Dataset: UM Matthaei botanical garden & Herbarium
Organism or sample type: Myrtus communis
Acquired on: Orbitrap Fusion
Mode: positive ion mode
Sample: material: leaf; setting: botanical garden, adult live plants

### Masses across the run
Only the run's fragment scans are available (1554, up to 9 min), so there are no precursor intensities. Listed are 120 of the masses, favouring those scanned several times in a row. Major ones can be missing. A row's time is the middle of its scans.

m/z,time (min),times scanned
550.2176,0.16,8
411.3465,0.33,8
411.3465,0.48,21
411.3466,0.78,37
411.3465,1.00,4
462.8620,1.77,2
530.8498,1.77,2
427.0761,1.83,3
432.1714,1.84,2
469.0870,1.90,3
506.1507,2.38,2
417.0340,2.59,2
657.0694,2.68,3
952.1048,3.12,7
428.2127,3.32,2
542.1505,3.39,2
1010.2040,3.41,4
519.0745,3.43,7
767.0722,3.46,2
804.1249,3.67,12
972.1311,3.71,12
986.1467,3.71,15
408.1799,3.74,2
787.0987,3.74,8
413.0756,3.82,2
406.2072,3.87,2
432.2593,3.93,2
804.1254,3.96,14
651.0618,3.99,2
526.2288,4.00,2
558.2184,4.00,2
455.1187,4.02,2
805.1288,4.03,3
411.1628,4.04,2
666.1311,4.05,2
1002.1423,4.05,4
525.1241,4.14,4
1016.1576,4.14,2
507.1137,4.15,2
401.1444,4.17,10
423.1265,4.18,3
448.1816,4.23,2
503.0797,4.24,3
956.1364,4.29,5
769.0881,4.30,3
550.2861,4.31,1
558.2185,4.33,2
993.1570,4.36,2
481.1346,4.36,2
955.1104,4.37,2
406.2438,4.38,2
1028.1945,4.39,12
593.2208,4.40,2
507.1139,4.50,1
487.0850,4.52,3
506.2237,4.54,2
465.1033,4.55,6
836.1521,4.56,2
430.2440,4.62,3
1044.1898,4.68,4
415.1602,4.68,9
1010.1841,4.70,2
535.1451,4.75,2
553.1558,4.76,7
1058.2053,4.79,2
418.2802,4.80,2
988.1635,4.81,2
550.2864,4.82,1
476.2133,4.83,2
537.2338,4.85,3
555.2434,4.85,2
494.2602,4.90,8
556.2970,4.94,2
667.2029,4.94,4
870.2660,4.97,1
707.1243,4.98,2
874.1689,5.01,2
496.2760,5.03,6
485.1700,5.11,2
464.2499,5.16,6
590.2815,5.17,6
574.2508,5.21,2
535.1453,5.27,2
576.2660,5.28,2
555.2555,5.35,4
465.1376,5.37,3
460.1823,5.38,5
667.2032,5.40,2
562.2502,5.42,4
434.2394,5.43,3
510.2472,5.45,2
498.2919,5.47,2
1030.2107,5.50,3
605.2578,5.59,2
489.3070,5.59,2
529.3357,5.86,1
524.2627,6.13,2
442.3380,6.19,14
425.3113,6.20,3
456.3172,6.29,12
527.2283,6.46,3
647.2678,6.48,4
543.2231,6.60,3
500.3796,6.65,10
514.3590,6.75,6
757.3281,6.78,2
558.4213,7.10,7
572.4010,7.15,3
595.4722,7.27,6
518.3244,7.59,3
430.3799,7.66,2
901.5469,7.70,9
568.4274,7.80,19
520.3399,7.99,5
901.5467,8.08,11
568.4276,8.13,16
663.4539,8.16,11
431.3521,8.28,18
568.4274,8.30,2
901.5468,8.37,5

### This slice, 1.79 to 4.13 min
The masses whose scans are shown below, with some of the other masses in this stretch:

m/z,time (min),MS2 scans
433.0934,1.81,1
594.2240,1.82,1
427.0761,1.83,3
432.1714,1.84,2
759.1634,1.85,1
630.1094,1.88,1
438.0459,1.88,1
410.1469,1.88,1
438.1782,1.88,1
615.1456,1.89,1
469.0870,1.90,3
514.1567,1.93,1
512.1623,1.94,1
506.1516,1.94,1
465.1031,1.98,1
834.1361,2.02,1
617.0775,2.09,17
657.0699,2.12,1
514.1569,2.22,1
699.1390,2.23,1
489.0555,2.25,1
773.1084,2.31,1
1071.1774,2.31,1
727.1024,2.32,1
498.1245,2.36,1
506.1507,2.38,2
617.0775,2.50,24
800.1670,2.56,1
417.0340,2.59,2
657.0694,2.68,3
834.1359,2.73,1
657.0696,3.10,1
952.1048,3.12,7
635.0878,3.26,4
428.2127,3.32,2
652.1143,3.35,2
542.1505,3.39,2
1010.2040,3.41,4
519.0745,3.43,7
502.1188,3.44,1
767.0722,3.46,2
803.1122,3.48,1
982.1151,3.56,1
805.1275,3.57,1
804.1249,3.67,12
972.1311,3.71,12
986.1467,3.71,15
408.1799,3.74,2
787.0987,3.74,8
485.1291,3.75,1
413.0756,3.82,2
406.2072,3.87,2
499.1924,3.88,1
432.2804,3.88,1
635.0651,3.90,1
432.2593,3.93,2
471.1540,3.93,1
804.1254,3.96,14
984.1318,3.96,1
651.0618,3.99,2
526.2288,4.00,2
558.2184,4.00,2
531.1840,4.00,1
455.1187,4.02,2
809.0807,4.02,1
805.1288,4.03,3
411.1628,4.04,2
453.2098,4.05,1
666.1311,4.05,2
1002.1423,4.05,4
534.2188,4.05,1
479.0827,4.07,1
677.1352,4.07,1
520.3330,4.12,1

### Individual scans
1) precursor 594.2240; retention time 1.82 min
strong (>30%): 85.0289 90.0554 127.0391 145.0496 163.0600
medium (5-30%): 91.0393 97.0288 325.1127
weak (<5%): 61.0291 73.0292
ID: The ion is C21H40NO18+. (p = 0.93).
Fragment ions: m/z 325.1127 C12H21O10+ | m/z 163.0600 C6H11O5+ | m/z 145.0496 C6H9O4+ | m/z 127.0391 C6H7O3+ | m/z 97.0288 C5H5O2+ | m/z 91.0393 C3H7O3+ | m/z 85.0289 C4H5O2+

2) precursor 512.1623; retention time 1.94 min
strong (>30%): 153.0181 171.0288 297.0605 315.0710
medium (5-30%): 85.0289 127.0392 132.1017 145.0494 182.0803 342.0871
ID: The ion is C19H30NO15+. (p = 1.00).
Fragment ions: m/z 315.0710 C13H15O9+ loss of C6H15NO6 | m/z 171.0288 C7H7O5+ | m/z 153.0181 C7H5O4+ | m/z 145.0494 C6H9O4+ | m/z 127.0392 C6H7O3+ | m/z 85.0289 C4H5O2+

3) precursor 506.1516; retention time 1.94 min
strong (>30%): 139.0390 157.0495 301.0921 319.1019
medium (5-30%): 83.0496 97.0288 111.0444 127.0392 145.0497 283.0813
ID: Ion C20H28NO14+, likely [M+NH4]+ of C20H24O14; structure open. (p = 0.99).
Fragment ions: m/z 319.1019 C13H19O9+ loss of C7H9NO5 | m/z 301.0921 C13H17O8+ | m/z 283.0813 C13H15O7+ | m/z 157.0495 C7H9O4+ | m/z 145.0497 C6H9O4+ | m/z 139.0390 C7H7O3+ | m/z 127.0392 C6H7O3+ | m/z 111.0444 C6H7O2+ | m/z 97.0288 C5H5O2+ | m/z 83.0496 C5H7O+

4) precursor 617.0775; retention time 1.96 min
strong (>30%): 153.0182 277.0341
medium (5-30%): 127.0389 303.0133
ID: The ion is C27H21O17+. (p = 0.99).
Fragment ions: m/z 277.0341 C13H9O7+ | m/z 153.0182 C7H5O4+ | m/z 127.0389 C6H7O3+

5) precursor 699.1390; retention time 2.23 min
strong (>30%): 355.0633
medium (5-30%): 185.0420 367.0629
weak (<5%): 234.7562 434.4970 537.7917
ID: Tentative formulas, best first: C27H32NaO20+, score 0.10.

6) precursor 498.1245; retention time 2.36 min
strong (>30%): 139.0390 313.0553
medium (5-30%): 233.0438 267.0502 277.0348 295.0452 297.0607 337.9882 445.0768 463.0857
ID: Ion C21H24NO13+, likely [M+NH4]+ of C21H20O13; structure open. (p = 0.99). Likely class: Flavonoids.
Possible structures for C21H20O13 [M+NH4]+ (probability): O=C1OC(C(O)CO)C2(O)Oc3cc(O)c4c(c3C12O)OC(c1cc(O)c(O)c(O)c1)C(O)C4 49% | O=C1OC(C(O)COc2c(O)cc(O)c3c2OC(c2cc(O)c(O)c(O)c2)C(O)C3)C(O)=C1O 9% | something else 42%
Fragment ions: m/z 445.0768 C21H17O11+ loss of 2 H2O + NH3 | m/z 313.0553 C13H13O9+ loss of C8H11NO4 | m/z 297.0607 C13H13O8+ | m/z 295.0452 C13H11O8+ | m/z 277.0348 C13H9O7+ | m/z 267.0502 C12H11O7+ | m/z 139.0390 C7H7O3+

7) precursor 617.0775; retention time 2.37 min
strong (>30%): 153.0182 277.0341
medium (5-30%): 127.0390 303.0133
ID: The ion is C27H21O17+. (p = 0.99). Likely class: Tannins.
Fragment ions: m/z 277.0341 C13H9O7+ | m/z 153.0182 C7H5O4+ | m/z 127.0390 C6H7O3+

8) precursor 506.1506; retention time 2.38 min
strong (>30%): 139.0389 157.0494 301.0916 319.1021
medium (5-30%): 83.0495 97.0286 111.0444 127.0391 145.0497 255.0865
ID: The ion is C20H28NO14+. (p = 1.00).
Fragment ions: m/z 319.1021 C13H19O9+ loss of C7H9NO5 | m/z 301.0916 C13H17O8+ | m/z 255.0865 C12H15O6+ | m/z 157.0494 C7H9O4+ | m/z 145.0497 C6H9O4+ | m/z 139.0389 C7H7O3+ | m/z 127.0391 C6H7O3+ | m/z 111.0444 C6H7O2+ | m/z 97.0286 C5H5O2+ | m/z 83.0495 C5H7O+

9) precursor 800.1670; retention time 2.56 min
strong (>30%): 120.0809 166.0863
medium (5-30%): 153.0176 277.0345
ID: Tentative composition C36H34NO20+. (p = 0.50).
Fragment ions: m/z 277.0345 C13H9O7+ | m/z 166.0863 C9H12NO2+ | m/z 153.0176 C7H5O4+ | m/z 120.0809 C8H10N+

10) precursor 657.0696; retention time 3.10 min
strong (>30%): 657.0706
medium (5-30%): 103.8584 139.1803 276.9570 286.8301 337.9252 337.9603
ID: The ion is C27H22NaO18+. Another ion of the same compound would help confirm this.

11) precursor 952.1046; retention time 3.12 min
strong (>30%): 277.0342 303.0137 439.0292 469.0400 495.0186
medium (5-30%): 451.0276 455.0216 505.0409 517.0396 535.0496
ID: The ion is C41H30NO26+. (p = 0.94).
Fragment ions: m/z 535.0496 C26H15O13+ | m/z 505.0409 C25H13O12+ | m/z 469.0400 C22H13O12+ | m/z 439.0292 C21H11O11+ | m/z 277.0342 C13H9O7+

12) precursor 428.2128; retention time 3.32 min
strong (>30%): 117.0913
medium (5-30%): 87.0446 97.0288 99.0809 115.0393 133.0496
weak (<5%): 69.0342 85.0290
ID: Ion C17H34NO11+, likely [M+NH4]+ of C17H30O11; structure open. (p = 0.99).
Fragment ions: m/z 133.0496 C5H9O4+ | m/z 117.0913 C6H13O2+ | m/z 115.0393 C5H7O3+ | m/z 99.0809 C6H11O+ | m/z 97.0288 C5H5O2+ | m/z 87.0446 C4H7O2+ | m/z 69.0342 C4H5O+

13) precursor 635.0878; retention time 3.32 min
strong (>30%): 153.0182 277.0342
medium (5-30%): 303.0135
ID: The ion is C27H23O18+. (p = 1.00). Likely class: Tannins.
Fragment ions: m/z 277.0342 C13H9O7+ | m/z 153.0182 C7H5O4+

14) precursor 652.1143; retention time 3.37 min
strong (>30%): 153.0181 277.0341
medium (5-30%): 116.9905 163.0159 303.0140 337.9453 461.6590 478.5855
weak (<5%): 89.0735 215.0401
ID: Ion C27H26NO18+, likely [M+NH4]+ of C27H22O18; structure open. (p = 0.97).
Possible structures for C27H22O18 [M+NH4]+ (probability): Strictinin, O=C(OC1OC2COC(=O)c3cc(O)c(O)c(O)c3-c3c(cc(O)c(O)c3O)C(=O)OC2C(O)C1O)c1cc(O)c(O)c(O)c1 10% | sanguiin h4, O=C(OC1OC(CO)C(O)C2OC(=O)c3cc(O)c(O)c(O)c3-c3c(cc(O)c(O)c3O)C(=O)OC12)c1cc(O)c(O)c(O)c1 5% | O=C(OC1C(O)OC2COC(=O)c3cc(O)c(O)c(O)c3-c3c(cc(O)c(O)c3O)C(=O)OC2C1O)c1cc(O)c(O)c(O)c1 4% | Hippomannin A, O=CC(OC(=O)c1cc(O)c(O)c(O)c1)C(O)C1OC(=O)c2cc(O)c(O)c(O)c2-c2c(cc(O)c(O)c2O)C(=O)OCC1O 4% | something else 77%
Fragment ions: m/z 277.0341 C13H9O7+ | m/z 215.0401 C5H11O9+ | m/z 153.0181 C7H5O4+

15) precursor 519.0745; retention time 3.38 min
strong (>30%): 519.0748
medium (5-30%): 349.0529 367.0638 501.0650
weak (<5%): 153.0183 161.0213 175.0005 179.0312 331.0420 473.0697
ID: [M+Na]+ of C21H20O14; a weak lead is O=C(OC1CC(O)(C(=O)O)CC(OC(=O)c2cc(O)c(O)c(O)c2)C1O)c1cc(O)c(O)c(O)c1 or something close to it. (p = 0.51).
Possible structures for C21H20O14 [M+Na]+ (probability): O=C(OC1CC(O)(C(=O)O)CC(OC(=O)c2cc(O)c(O)c(O)c2)C1O)c1cc(O)c(O)c(O)c1 22% | 3,4-di-O-galloylquinic acid, O=C(OC1CC(O)(C(=O)O)CC(O)C1OC(=O)c1cc(O)c(O)c(O)c1)c1cc(O)c(O)c(O)c1 20% | O=C(O)CC1OC(O)C(OC(=O)c2cc(O)c(O)c(O)c2)CC1OC(=O)c1cc(O)c(O)c(O)c1 9% | O=C(OC1C(O)CC(OC(=O)c2cc(O)c(O)c(O)c2)(C(=O)O)CC1O)c1cc(O)c(O)c(O)c1 4% | something else 45%
Fragment ions: m/z 519.0748 C21H20NaO14+ (precursor) | m/z 501.0650 C21H18NaO13+ loss of H2O | m/z 473.0697 C20H18NaO12+ loss of CH2O2 | m/z 367.0638 C14H16NaO10+ loss of C7H4O4 | m/z 349.0529 C14H14NaO9+ loss of C7H6O5 | m/z 331.0420 C14H12NaO8+ loss of C7H8O6 | m/z 179.0312 C7H8NaO4+ | m/z 175.0005 C7H4NaO4+ | m/z 161.0213 C7H6NaO3+ | m/z 153.0183 C7H5O4+

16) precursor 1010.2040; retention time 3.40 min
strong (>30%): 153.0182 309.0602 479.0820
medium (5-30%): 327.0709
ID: Tentative composition C42H44NO28+. Another ion of the same compound would help confirm this. (p = 0.83).
Fragment ions: m/z 479.0820 C21H19O13+ | m/z 327.0709 C14H15O9+ | m/z 309.0602 C14H13O8+ | m/z 153.0182 C7H5O4+

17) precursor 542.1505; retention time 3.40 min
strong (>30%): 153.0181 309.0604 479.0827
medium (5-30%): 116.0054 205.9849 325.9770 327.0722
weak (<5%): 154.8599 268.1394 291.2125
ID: Ion C23H28NO14+, likely [M+NH4]+ of C23H24O14; structure open. (p = 0.98).
Fragment ions: m/z 479.0827 C21H19O13+ | m/z 327.0722 C14H15O9+ | m/z 309.0604 C14H13O8+ | m/z 153.0181 C7H5O4+

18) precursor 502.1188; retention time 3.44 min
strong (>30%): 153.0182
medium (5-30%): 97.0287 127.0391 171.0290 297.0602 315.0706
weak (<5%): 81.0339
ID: Putatively [3,4,5-trihydroxy-6-(3,4,5-trihydroxybenzoyl)oxyoxan-2-yl]methyl 3,4,5-trihydroxybenzoate (C20H20O14, [M+NH4]+): O=C(OC1OC(COC(=O)c2cc(O)c(O)c(O)c2)C(O)C(O)C1O)c1cc(O)c(O)c(O)c1 Isomers are not excluded.
Fragment ions: m/z 315.0706 C13H15O9+ loss of C7H9NO5 | m/z 297.0602 C13H13O8+ | m/z 171.0290 C7H7O5+ | m/z 153.0182 C7H5O4+ | m/z 127.0391 C6H7O3+ | m/z 97.0287 C5H5O2+

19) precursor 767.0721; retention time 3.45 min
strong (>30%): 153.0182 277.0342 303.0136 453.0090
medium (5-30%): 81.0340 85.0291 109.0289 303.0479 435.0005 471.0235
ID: The ion is C34H23O21+. (p = 0.94).
Fragment ions: m/z 277.0342 C13H9O7+ | m/z 153.0182 C7H5O4+ | m/z 109.0289 C6H5O2+ | m/z 85.0291 C4H5O2+ | m/z 81.0340 C5H5O+

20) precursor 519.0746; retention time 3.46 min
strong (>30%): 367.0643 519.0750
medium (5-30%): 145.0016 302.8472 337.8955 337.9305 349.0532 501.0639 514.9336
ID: Tentative composition C21H20NaO14+. This scan alone may not settle the call. (p = 0.88).
Possible structures for C21H20O14 [M+Na]+ (probability): O=C(OC1CC(O)(C(=O)O)CC(OC(=O)c2cc(O)c(O)c(O)c2)C1O)c1cc(O)c(O)c(O)c1 11% | 3,4-di-O-galloylquinic acid, O=C(OC1CC(O)(C(=O)O)CC(O)C1OC(=O)c1cc(O)c(O)c(O)c1)c1cc(O)c(O)c(O)c1 8% | O=C(OC1C(O)CC(OC(=O)c2cc(O)c(O)c(O)c2)(C(=O)O)CC1O)c1cc(O)c(O)c(O)c1 4% | O=C(Oc1cc(C(=O)OC2CC(O)(C(=O)O)CC(O)C2O)cc(O)c1O)c1cc(O)c(O)c(O)c1 3% | something else 74%
Fragment ions: m/z 519.0750 C21H20NaO14+ (precursor) | m/z 501.0639 C21H18NaO13+ loss of H2O | m/z 367.0643 C14H16NaO10+ loss of C7H4O4 | m/z 349.0532 C14H14NaO9+ loss of C7H6O5

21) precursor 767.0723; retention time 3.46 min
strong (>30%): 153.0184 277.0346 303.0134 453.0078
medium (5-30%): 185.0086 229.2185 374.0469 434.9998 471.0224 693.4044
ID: The ion is C34H23O21+. (p = 0.94).
Fragment ions: m/z 277.0346 C13H9O7+ | m/z 185.0086 C7H5O6+ | m/z 153.0184 C7H5O4+

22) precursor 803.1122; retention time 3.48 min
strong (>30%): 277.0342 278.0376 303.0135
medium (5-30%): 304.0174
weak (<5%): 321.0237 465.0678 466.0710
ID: Ion C34H28NO22+, likely [M+NH4]+ of C34H24O22; structure open. The selected precursor is its M+1 isotope peak. (p = 0.83)

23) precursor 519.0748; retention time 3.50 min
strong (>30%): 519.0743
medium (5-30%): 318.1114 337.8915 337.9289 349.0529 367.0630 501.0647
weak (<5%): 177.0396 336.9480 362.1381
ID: Tentative composition C21H20NaO14+. This scan alone may not settle the call. (p = 0.88).
Possible structures for C21H20O14 [M+Na]+ (probability): O=C(OC1CC(O)(C(=O)O)CC(OC(=O)c2cc(O)c(O)c(O)c2)C1O)c1cc(O)c(O)c(O)c1 11% | 3,4-di-O-galloylquinic acid, O=C(OC1CC(O)(C(=O)O)CC(O)C1OC(=O)c1cc(O)c(O)c(O)c1)c1cc(O)c(O)c(O)c1 8% | O=C(OC1C(O)CC(OC(=O)c2cc(O)c(O)c(O)c2)(C(=O)O)CC1O)c1cc(O)c(O)c(O)c1 4% | O=C(Oc1cc(C(=O)OC2CC(O)(C(=O)O)CC(O)C2O)cc(O)c1O)c1cc(O)c(O)c(O)c1 3% | something else 74%
Fragment ions: m/z 519.0743 C21H20NaO14+ (precursor) | m/z 501.0647 C21H18NaO13+ loss of H2O | m/z 367.0630 C14H16NaO10+ loss of C7H4O4 | m/z 349.0529 C14H14NaO9+ loss of C7H6O5 | m/z 318.1114 C17H18O6+• | m/z 177.0396 C6H9O6+

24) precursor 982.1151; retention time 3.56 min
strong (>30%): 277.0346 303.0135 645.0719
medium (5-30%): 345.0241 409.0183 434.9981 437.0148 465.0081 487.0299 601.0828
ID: Ion C42H32NO27+, likely [M+NH4]+ of C42H28O27; structure open. (p = 0.82).
Fragment ions: m/z 645.0719 C28H21O18+ | m/z 601.0828 C27H21O16+ | m/z 345.0241 C16H9O9+ | m/z 277.0346 C13H9O7+

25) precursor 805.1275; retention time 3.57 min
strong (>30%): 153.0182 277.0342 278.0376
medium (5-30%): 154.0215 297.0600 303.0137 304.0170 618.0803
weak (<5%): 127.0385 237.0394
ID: [M+NH4]+ of C34H26O22; a weak lead is O=C(OC1OC2COC(=O)c3cc(O)c(O)c(O)c3-c3c(cc(O)c(O)c3O)C(=O)OC(C2O)C1OC(=O)c1cc(O)c(O)c(O)c1)c1cc(O)c(O)c(O)c1 or something close to it. The selected precursor is its M+1 isotope peak. (p = 0.51)

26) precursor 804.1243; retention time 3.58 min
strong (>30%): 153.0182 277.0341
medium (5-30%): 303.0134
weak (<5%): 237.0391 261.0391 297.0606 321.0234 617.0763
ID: [M+NH4]+ of C34H26O22; a weak lead is O=C(OC1OC2COC(=O)c3cc(O)c(O)c(O)c3-c3c(cc(O)c(O)c3O)C(=O)OC(C2O)C1OC(=O)c1cc(O)c(O)c(O)c1)c1cc(O)c(O)c(O)c1 or something close to it. (p = 0.52). Likely class: Tannins.
Fragment ions: m/z 617.0763 C27H21O17+ loss of C7H9NO5 | m/z 297.0606 C13H13O8+ | m/z 277.0341 C13H9O7+ | m/z 237.0391 C11H9O6+ | m/z 153.0182 C7H5O4+

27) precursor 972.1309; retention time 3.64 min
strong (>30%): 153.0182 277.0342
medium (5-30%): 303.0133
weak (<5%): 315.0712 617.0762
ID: [M+NH4]+ of C41H30O27; a weak lead is O=C(O)c1cc(O)c(Oc2c(C(=O)OC3C(O)OC4COC(=O)c5cc(O)c(O)c(O)c5-c5c(cc(O)c(O)c5O)C(=O)OC4C3OC(=O)c3cc(O)c(O)c(O)c3)cc(O)c(O)c2O)c(O)c1 or something close to it. (p = 0.51). Likely class: Tannins.
Fragment ions: m/z 315.0712 C13H15O9+ | m/z 277.0342 C13H9O7+ | m/z 153.0182 C7H5O4+

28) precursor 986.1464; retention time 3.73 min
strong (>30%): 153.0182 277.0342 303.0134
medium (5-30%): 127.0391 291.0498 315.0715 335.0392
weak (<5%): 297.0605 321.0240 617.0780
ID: Ion C42H36NO27+, likely [M+NH4]+ of C42H32O27; structure open. (p = 0.93).
Possible structures for C42H32O27 [M+NH4]+ (probability): COC(=O)c1cc(O)c(O)c(O)c1Oc1cc(C(=O)OC2OC3COC(=O)c4cc(O)c(O)c(O)c4-c4c(cc(O)c(O)c4O)C(=O)OC3C(OC(=O)c3cc(O)c(O)c(O)c3)C2O)cc(O)c1O (in silico) 9% | COC(=O)CC1C(=O)OC2C3COC(=O)c4cc(O)c(O)c(O)c4-c4c(cc(O)c(O)c4O)C(=O)OC2C(OC(=O)c2cc(O)c(O)c4c2C1C(O)C(=O)O4)C(OC(=O)c1cc(O)c(O)c(O)c1)O3 5% | COC1OC2COC(=O)c3cc(O)c(O)c(O)c3-c3c(cc(O)c(O)c3O)C(=O)OC2C(OC(=O)c2cc(O)c(O)c(O)c2)C1OC(=O)c1cc(O)c(O)c(O)c1Oc1cc(C(=O)O)cc(O)c1O 4% | something else 82%
Fragment ions: m/z 617.0780 C27H21O17+ | m/z 335.0392 C15H11O9+ | m/z 321.0240 C14H9O9+ | m/z 315.0715 C13H15O9+ | m/z 297.0605 C13H13O8+ | m/z 291.0498 C14H11O7+ | m/z 277.0342 C13H9O7+ | m/z 153.0182 C7H5O4+ | m/z 127.0391 C6H7O3+

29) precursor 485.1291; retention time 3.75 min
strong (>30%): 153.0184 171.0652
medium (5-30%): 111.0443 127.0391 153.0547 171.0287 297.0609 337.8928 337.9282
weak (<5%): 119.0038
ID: Ion C21H25O13+, likely [M+H]+ of C21H24O13; structure open. (p = 0.71).
Possible structures for C21H24O13 [M+H]+ (probability): COc1cc(O)cc(OC)c1OC1OC(COC(=O)c2cc(O)c(O)c(O)c2)C(O)C(O)C1O 15% | COc1cc(OC2OC(COC(=O)c3cc(O)c(O)c(O)c3)C(O)C(O)C2O)cc(OC)c1O 7% | COc1cc(OC2OC(COC(=O)c3cc(O)c(O)c(O)c3)C(O)C(O)C2O)cc(O)c1OC 7% | something else 71%
Fragment ions: m/z 297.0609 C13H13O8+ loss of C8H12O5 | m/z 171.0652 C8H11O4+ | m/z 171.0287 C7H7O5+ | m/z 153.0547 C8H9O3+ | m/z 153.0184 C7H5O4+ | m/z 127.0391 C6H7O3+ | m/z 111.0443 C6H7O2+

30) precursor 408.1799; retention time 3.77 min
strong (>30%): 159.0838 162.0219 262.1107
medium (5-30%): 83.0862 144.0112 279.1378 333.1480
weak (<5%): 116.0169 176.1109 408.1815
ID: Ion C16H30N3O7S+, likely [M+H]+ of C16H29N3O7S; structure open. (p = 0.99). Likely class: Carboxylic acids and derivatives.
Fragment ions: m/z 408.1815 C16H30N3O7S+ (precursor) | m/z 333.1480 C14H25N2O5S+ loss of C2H5NO2 | m/z 279.1378 C11H23N2O4S+ loss of C5H7NO3 | m/z 262.1107 C11H20NO4S+ loss of C5H10N2O3 | m/z 176.1109 C8H18NOS+ | m/z 162.0219 C5H8NO3S+ | m/z 159.0838 C8H15OS+ | m/z 144.0112 C5H6NO2S+ | m/z 116.0169 C4H6NOS+ | m/z 83.0862 C6H11+

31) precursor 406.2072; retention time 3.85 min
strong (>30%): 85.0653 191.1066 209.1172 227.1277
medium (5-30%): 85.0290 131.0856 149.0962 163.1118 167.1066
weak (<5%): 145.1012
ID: C18H28O9, seen as [M+NH4]+. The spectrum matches 12:4+3O fatty acyl hexoside, C1(O)C(OCCC=CCC2C(=O)CCC2CC(=O)O)OC(CO)C(O)C1O (MSI level 2). Isomers are not excluded.
Fragment ions: m/z 227.1277 C12H19O4+ loss of C6H13NO5 | m/z 209.1172 C12H17O3+ loss of C6H15NO6 | m/z 191.1066 C12H15O2+ | m/z 167.1066 C10H15O2+ | m/z 163.1118 C11H15O+ | m/z 149.0962 C10H13O+ | m/z 145.1012 C11H13+ | m/z 131.0856 C10H11+ | m/z 85.0653 C5H9O+ | m/z 85.0290 C4H5O2+

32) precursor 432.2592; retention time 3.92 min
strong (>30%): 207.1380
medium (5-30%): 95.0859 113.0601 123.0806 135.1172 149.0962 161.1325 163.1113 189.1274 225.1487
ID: Ion C21H38NO8+, likely [M+NH4]+ of C21H34O8; structure open. (p = 0.95).
Fragment ions: m/z 225.1487 C13H21O3+ | m/z 207.1380 C13H19O2+ | m/z 189.1274 C13H17O+ | m/z 163.1113 C11H15O+ | m/z 161.1325 C12H17+ | m/z 149.0962 C10H13O+ | m/z 135.1172 C10H15+ | m/z 123.0806 C8H11O+ | m/z 113.0601 C6H9O2+ | m/z 95.0859 C7H11+

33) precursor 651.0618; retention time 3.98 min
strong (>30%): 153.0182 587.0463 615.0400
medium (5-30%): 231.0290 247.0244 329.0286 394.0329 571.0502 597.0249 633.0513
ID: Ion C30H19O17+, likely [M+H]+ of C30H18O17; structure open. (p = 0.96).
Fragment ions: m/z 633.0513 C30H17O16+ loss of H2O | m/z 587.0463 C29H15O14+ loss of CH2O2 + H2O | m/z 571.0502 C29H15O13+ loss of CH4O4 | m/z 329.0286 C16H9O8+ | m/z 247.0244 C12H7O6+ | m/z 231.0290 C12H7O5+ | m/z 153.0182 C7H5O4+

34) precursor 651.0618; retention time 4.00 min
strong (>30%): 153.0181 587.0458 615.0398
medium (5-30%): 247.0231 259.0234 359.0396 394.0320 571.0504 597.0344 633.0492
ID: Ion C30H19O17+, likely [M+H]+ of C30H18O17; structure open. (p = 0.96).
Fragment ions: m/z 587.0458 C29H15O14+ loss of CH2O2 + H2O | m/z 571.0504 C29H15O13+ loss of CH4O4 | m/z 359.0396 C17H11O9+ | m/z 259.0234 C13H7O6+ | m/z 153.0181 C7H5O4+

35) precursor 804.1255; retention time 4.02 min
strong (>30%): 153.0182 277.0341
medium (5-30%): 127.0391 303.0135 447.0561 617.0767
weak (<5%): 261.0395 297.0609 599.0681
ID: [M+NH4]+ of C34H26O22; a weak lead is O=C(OC1OC2COC(=O)c3cc(O)c(O)c(O)c3-c3c(cc(O)c(O)c3O)C(=O)OC(C2O)C1OC(=O)c1cc(O)c(O)c(O)c1)c1cc(O)c(O)c(O)c1 or something close to it. (p = 0.52).
Fragment ions: m/z 617.0767 C27H21O17+ loss of C7H9NO5 | m/z 599.0681 C27H19O16+ | m/z 447.0561 C20H15O12+ | m/z 297.0609 C13H13O8+ | m/z 277.0341 C13H9O7+ | m/z 261.0395 C13H9O6+ | m/z 153.0182 C7H5O4+ | m/z 127.0391 C6H7O3+

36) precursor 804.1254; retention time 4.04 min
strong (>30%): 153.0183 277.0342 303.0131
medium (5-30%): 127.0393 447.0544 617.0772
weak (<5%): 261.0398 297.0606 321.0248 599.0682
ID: [M+NH4]+ of C34H26O22; a weak lead is O=C(OC1OC2COC(=O)c3cc(O)c(O)c(O)c3-c3c(cc(O)c(O)c3O)C(=O)OC(C2O)C1OC(=O)c1cc(O)c(O)c(O)c1)c1cc(O)c(O)c(O)c1 or something close to it. (p = 0.52).
Fragment ions: m/z 617.0772 C27H21O17+ loss of C7H9NO5 | m/z 297.0606 C13H13O8+ | m/z 277.0342 C13H9O7+ | m/z 153.0183 C7H5O4+ | m/z 127.0393 C6H7O3+

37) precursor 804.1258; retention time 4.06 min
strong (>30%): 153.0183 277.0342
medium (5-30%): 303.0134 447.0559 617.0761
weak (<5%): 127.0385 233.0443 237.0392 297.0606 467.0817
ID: [M+NH4]+ of C34H26O22; a weak lead is O=C(OC1OC2COC(=O)c3cc(O)c(O)c(O)c3-c3c(cc(O)c(O)c3O)C(=O)OC(C2O)C1OC(=O)c1cc(O)c(O)c(O)c1)c1cc(O)c(O)c(O)c1 or something close to it. (p = 0.52).
Fragment ions: m/z 617.0761 C27H21O17+ loss of C7H9NO5 | m/z 447.0559 C20H15O12+ | m/z 297.0606 C13H13O8+ | m/z 277.0342 C13H9O7+ | m/z 153.0183 C7H5O4+ | m/z 127.0385 C6H7O3+

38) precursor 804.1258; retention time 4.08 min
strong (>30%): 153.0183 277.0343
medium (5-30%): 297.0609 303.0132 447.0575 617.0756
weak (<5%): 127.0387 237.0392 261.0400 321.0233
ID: [M+NH4]+ of C34H26O22; a weak lead is O=C(OC1OC2COC(=O)c3cc(O)c(O)c(O)c3-c3c(cc(O)c(O)c3O)C(=O)OC(C2O)C1OC(=O)c1cc(O)c(O)c(O)c1)c1cc(O)c(O)c(O)c1 or something close to it. (p = 0.52).
Fragment ions: m/z 447.0575 C20H15O12+ | m/z 297.0609 C13H13O8+ | m/z 277.0343 C13H9O7+ | m/z 261.0400 C13H9O6+ | m/z 153.0183 C7H5O4+

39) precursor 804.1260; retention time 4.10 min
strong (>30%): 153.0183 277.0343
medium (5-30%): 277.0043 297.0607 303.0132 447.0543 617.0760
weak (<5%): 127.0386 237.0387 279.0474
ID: [M+NH4]+ of C34H26O22; a weak lead is O=C(OC1OC2COC(=O)c3cc(O)c(O)c(O)c3-c3c(cc(O)c(O)c3O)C(=O)OC(C2O)C1OC(=O)c1cc(O)c(O)c(O)c1)c1cc(O)c(O)c(O)c1 or something close to it. (p = 0.52).
Fragment ions: m/z 617.0760 C27H21O17+ loss of C7H9NO5 | m/z 297.0607 C13H13O8+ | m/z 277.0343 C13H9O7+ | m/z 153.0183 C7H5O4+

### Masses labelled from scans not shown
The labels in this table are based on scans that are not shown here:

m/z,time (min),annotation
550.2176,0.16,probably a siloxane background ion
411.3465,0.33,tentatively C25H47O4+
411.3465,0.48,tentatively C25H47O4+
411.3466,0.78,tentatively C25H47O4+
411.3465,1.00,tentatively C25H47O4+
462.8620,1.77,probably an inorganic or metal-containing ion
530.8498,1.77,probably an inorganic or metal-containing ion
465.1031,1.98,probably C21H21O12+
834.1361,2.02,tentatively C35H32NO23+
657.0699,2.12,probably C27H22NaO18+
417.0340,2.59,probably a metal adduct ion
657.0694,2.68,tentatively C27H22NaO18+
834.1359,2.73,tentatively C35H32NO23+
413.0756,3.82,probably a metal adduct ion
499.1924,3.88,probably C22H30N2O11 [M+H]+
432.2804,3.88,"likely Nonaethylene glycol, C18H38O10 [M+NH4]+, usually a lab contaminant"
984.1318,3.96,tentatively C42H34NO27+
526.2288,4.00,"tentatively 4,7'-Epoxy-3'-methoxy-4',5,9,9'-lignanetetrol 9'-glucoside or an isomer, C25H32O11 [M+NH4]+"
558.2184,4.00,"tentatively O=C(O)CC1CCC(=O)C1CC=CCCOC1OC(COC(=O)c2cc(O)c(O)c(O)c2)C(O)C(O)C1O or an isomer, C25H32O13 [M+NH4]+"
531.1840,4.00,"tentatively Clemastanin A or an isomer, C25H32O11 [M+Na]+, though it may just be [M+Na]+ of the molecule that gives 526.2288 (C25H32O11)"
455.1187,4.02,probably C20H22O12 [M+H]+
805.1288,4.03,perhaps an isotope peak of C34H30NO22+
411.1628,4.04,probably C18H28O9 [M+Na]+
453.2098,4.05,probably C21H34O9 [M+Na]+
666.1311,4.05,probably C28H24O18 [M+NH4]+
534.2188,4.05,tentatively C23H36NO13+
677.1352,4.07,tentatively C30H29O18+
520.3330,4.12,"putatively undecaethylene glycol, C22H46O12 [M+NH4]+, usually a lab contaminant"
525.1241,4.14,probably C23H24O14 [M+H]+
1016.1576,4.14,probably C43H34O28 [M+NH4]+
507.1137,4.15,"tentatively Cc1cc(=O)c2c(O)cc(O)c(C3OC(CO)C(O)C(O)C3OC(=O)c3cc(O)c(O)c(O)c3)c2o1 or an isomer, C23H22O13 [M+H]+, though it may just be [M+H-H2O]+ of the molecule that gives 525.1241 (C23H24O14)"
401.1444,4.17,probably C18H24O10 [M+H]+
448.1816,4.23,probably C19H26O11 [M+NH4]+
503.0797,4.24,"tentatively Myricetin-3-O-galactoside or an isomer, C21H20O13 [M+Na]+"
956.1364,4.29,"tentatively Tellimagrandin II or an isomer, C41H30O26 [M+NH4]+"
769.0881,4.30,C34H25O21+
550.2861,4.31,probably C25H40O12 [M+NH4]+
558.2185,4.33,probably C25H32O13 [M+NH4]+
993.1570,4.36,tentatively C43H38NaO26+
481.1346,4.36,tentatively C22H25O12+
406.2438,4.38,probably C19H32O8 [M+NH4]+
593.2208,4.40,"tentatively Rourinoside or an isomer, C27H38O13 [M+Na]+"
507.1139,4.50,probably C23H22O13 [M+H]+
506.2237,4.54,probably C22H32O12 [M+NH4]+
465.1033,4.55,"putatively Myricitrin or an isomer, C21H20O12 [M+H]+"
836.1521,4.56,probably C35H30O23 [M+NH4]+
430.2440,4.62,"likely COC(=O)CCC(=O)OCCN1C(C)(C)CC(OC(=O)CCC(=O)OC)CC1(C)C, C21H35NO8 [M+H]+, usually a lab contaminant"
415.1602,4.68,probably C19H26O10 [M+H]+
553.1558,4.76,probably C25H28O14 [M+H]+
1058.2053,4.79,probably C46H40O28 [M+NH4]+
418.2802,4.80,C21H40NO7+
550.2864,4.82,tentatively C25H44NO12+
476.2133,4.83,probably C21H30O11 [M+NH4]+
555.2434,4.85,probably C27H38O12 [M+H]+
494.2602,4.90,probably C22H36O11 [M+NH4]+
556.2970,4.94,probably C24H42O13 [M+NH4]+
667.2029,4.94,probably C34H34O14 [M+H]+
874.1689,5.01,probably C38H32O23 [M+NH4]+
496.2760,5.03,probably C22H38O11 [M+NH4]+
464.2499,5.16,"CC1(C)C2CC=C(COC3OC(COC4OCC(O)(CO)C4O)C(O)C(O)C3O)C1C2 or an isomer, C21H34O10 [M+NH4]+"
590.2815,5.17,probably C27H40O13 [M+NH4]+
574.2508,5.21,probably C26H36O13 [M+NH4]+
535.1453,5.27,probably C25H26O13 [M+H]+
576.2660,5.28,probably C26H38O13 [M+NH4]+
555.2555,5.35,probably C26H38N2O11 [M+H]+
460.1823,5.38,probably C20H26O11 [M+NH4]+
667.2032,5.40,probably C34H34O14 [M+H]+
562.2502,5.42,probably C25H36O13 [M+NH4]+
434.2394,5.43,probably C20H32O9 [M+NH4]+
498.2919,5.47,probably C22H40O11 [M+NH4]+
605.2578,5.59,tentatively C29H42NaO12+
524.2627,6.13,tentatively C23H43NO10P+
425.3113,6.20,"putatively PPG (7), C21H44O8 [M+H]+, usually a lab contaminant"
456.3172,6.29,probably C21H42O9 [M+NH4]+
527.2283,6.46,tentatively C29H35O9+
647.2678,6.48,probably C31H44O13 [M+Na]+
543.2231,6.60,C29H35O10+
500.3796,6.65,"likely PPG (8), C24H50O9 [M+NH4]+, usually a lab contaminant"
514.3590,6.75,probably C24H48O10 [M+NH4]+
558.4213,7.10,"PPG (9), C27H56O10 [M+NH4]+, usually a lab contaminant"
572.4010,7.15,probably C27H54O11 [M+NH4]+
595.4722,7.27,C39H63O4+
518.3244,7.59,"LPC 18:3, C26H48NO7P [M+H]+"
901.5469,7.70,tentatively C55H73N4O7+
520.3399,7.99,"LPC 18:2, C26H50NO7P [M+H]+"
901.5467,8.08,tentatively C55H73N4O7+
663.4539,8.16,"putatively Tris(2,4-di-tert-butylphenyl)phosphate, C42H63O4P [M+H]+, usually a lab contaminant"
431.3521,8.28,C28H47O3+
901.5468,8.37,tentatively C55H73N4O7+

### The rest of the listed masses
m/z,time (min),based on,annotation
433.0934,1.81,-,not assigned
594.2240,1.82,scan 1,C21H40NO18+
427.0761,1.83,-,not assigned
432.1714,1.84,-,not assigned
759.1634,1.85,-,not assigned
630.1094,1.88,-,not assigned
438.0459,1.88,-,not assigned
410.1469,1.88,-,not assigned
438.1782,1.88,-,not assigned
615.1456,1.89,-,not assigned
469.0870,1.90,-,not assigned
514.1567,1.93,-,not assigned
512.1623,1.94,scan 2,C19H30NO15+
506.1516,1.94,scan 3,probably C20H24O14 [M+NH4]+
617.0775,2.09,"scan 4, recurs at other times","C27H21O17+ (perhaps background, or a peak's tail)"
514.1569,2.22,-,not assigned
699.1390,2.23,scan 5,not assigned
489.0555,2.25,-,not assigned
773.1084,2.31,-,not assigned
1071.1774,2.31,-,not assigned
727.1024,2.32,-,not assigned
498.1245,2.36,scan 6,probably C21H20O13 [M+NH4]+
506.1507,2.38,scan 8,C20H28NO14+
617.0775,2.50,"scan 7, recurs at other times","C27H21O17+ (perhaps background, or a peak's tail)"
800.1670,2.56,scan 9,tentatively C36H34NO20+
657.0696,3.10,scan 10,probably C27H22NaO18+
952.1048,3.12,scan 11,C41H30NO26+
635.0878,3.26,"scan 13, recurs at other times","C27H23O18+ (perhaps background, or a peak's tail)"
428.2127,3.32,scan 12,probably C17H30O11 [M+NH4]+
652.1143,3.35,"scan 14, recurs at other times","probably C27H22O18 [M+NH4]+ (perhaps background, or a peak's tail)"
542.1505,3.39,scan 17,probably C23H24O14 [M+NH4]+
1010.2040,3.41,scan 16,tentatively C42H44NO28+
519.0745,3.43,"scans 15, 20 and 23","tentatively O=C(OC1CC(O)(C(=O)O)CC(OC(=O)c2cc(O)c(O)c(O)c2)C1O)c1cc(O)c(O)c(O)c1 or an isomer, C21H20O14 [M+Na]+"
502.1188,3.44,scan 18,"putatively [3,4,5-trihydroxy-6-(3,4,5-trihydroxybenzoyl)oxyoxan-2-yl]methyl 3,4,5-trihydroxybenzoate or an isomer, C20H20O14 [M+NH4]+"
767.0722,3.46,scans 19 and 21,C34H23O21+
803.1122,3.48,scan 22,perhaps an isotope peak of C34H28NO22+
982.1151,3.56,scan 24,probably C42H28O27 [M+NH4]+
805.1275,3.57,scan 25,perhaps an isotope peak of C34H30NO22+
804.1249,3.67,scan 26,"tentatively O=C(OC1OC2COC(=O)c3cc(O)c(O)c(O)c3-c3c(cc(O)c(O)c3O)C(=O)OC(C2O)C1OC(=O)c1cc(O)c(O)c(O)c1)c1cc(O)c(O)c(O)c1 or an isomer, C34H26O22 [M+NH4]+"
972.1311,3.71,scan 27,"tentatively O=C(O)c1cc(O)c(Oc2c(C(=O)OC3C(O)OC4COC(=O)c5cc(O)c(O)c(O)c5-c5c(cc(O)c(O)c5O)C(=O)OC4C3OC(=O)c3cc(O)c(O)c(O)c3)cc(O)c(O)c2O)c(O)c1 or an isomer, C41H30O27 [M+NH4]+"
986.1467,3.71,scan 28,probably C42H32O27 [M+NH4]+
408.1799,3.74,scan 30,probably C16H29N3O7S [M+H]+
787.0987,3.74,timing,probably [M+H]+ of the molecule that gives 804.1249 (C34H26O22)
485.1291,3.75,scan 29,probably C21H24O13 [M+H]+
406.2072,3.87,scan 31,"putatively 12:4+3O fatty acyl hexoside or an isomer, C18H28O9 [M+NH4]+"
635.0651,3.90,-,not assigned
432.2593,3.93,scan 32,probably C21H34O8 [M+NH4]+
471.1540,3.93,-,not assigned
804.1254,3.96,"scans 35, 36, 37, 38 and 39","tentatively O=C(OC1OC2COC(=O)c3cc(O)c(O)c(O)c3-c3c(cc(O)c(O)c3O)C(=O)OC(C2O)C1OC(=O)c1cc(O)c(O)c(O)c1)c1cc(O)c(O)c(O)c1 or an isomer, C34H26O22 [M+NH4]+"
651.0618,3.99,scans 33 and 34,probably C30H18O17 [M+H]+
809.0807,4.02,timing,probably [M+Na]+ of the molecule that gives 804.1254 (C34H26O22)
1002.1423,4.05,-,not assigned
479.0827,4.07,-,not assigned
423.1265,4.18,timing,probably [M+Na]+ of the molecule that gives 401.1444 (C18H24O10)
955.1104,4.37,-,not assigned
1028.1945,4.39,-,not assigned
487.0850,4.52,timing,probably [M+Na]+ of the molecule that gives 465.1033 (putatively Myricitrin or an isomer)
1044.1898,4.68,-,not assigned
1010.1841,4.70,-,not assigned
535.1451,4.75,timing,probably [M+H-H2O]+ of the molecule that gives 553.1558 (C25H28O14)
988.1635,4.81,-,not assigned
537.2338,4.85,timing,probably [M+H-H2O]+ of the molecule that gives 555.2434 (C27H38O12)
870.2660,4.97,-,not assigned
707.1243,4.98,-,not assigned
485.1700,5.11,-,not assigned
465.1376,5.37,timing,probably [M+Na]+ of the molecule that gives 460.1823 (C20H26O11)
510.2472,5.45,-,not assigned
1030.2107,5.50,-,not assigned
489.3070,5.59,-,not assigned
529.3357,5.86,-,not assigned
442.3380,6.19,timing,"probably [M+NH4]+ of the molecule that gives 425.3113 (putatively PPG (7)), usually a lab contaminant"
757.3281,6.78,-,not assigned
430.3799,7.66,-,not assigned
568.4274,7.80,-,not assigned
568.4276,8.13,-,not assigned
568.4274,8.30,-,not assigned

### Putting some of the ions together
- At 3.67 min, 2 masses probably come from one molecule, tentatively O=C(OC1OC2COC(=O)c3cc(O)c(O)c(O)c3-c3c(cc(O)c(O)c3O)C(=O)OC(C2O)C1OC(=O)c1cc(O)c(O)c(O)c1)c1cc(O)c(O)c(O)c1 or an isomer (C34H26O22): 804.1249 [M+NH4]+ and 787.0987 [M+H]+.
- At 3.96 min, 2 masses probably come from one molecule, tentatively O=C(OC1OC2COC(=O)c3cc(O)c(O)c(O)c3-c3c(cc(O)c(O)c3O)C(=O)OC(C2O)C1OC(=O)c1cc(O)c(O)c(O)c1)c1cc(O)c(O)c(O)c1 or an isomer (C34H26O22): 804.1254 [M+NH4]+ and 809.0807 [M+Na]+.
- At 4.17 min, 2 masses probably come from one molecule, C18H24O10: 401.1444 [M+H]+ and 423.1265 [M+Na]+.
- At 4.55 min, 2 masses probably come from one molecule, putatively Myricitrin or an isomer (C21H20O12): 465.1033 [M+H]+ and 487.0850 [M+Na]+.
- At 4.76 min, 2 masses probably come from one molecule, C25H28O14: 553.1558 [M+H]+ and 535.1451 [M+H-H2O]+.
- At 4.85 min, 2 masses probably come from one molecule, C27H38O12: 555.2434 [M+H]+ and 537.2338 [M+H-H2O]+.
- At 5.38 min, 2 masses probably come from one molecule, C20H26O11: 460.1823 [M+NH4]+ and 465.1376 [M+Na]+.
- At 6.20 min, 2 masses probably come from one molecule, putatively PPG (7) (C21H44O8), usually a lab contaminant: 425.3113 [M+H]+ and 442.3380 [M+NH4]+.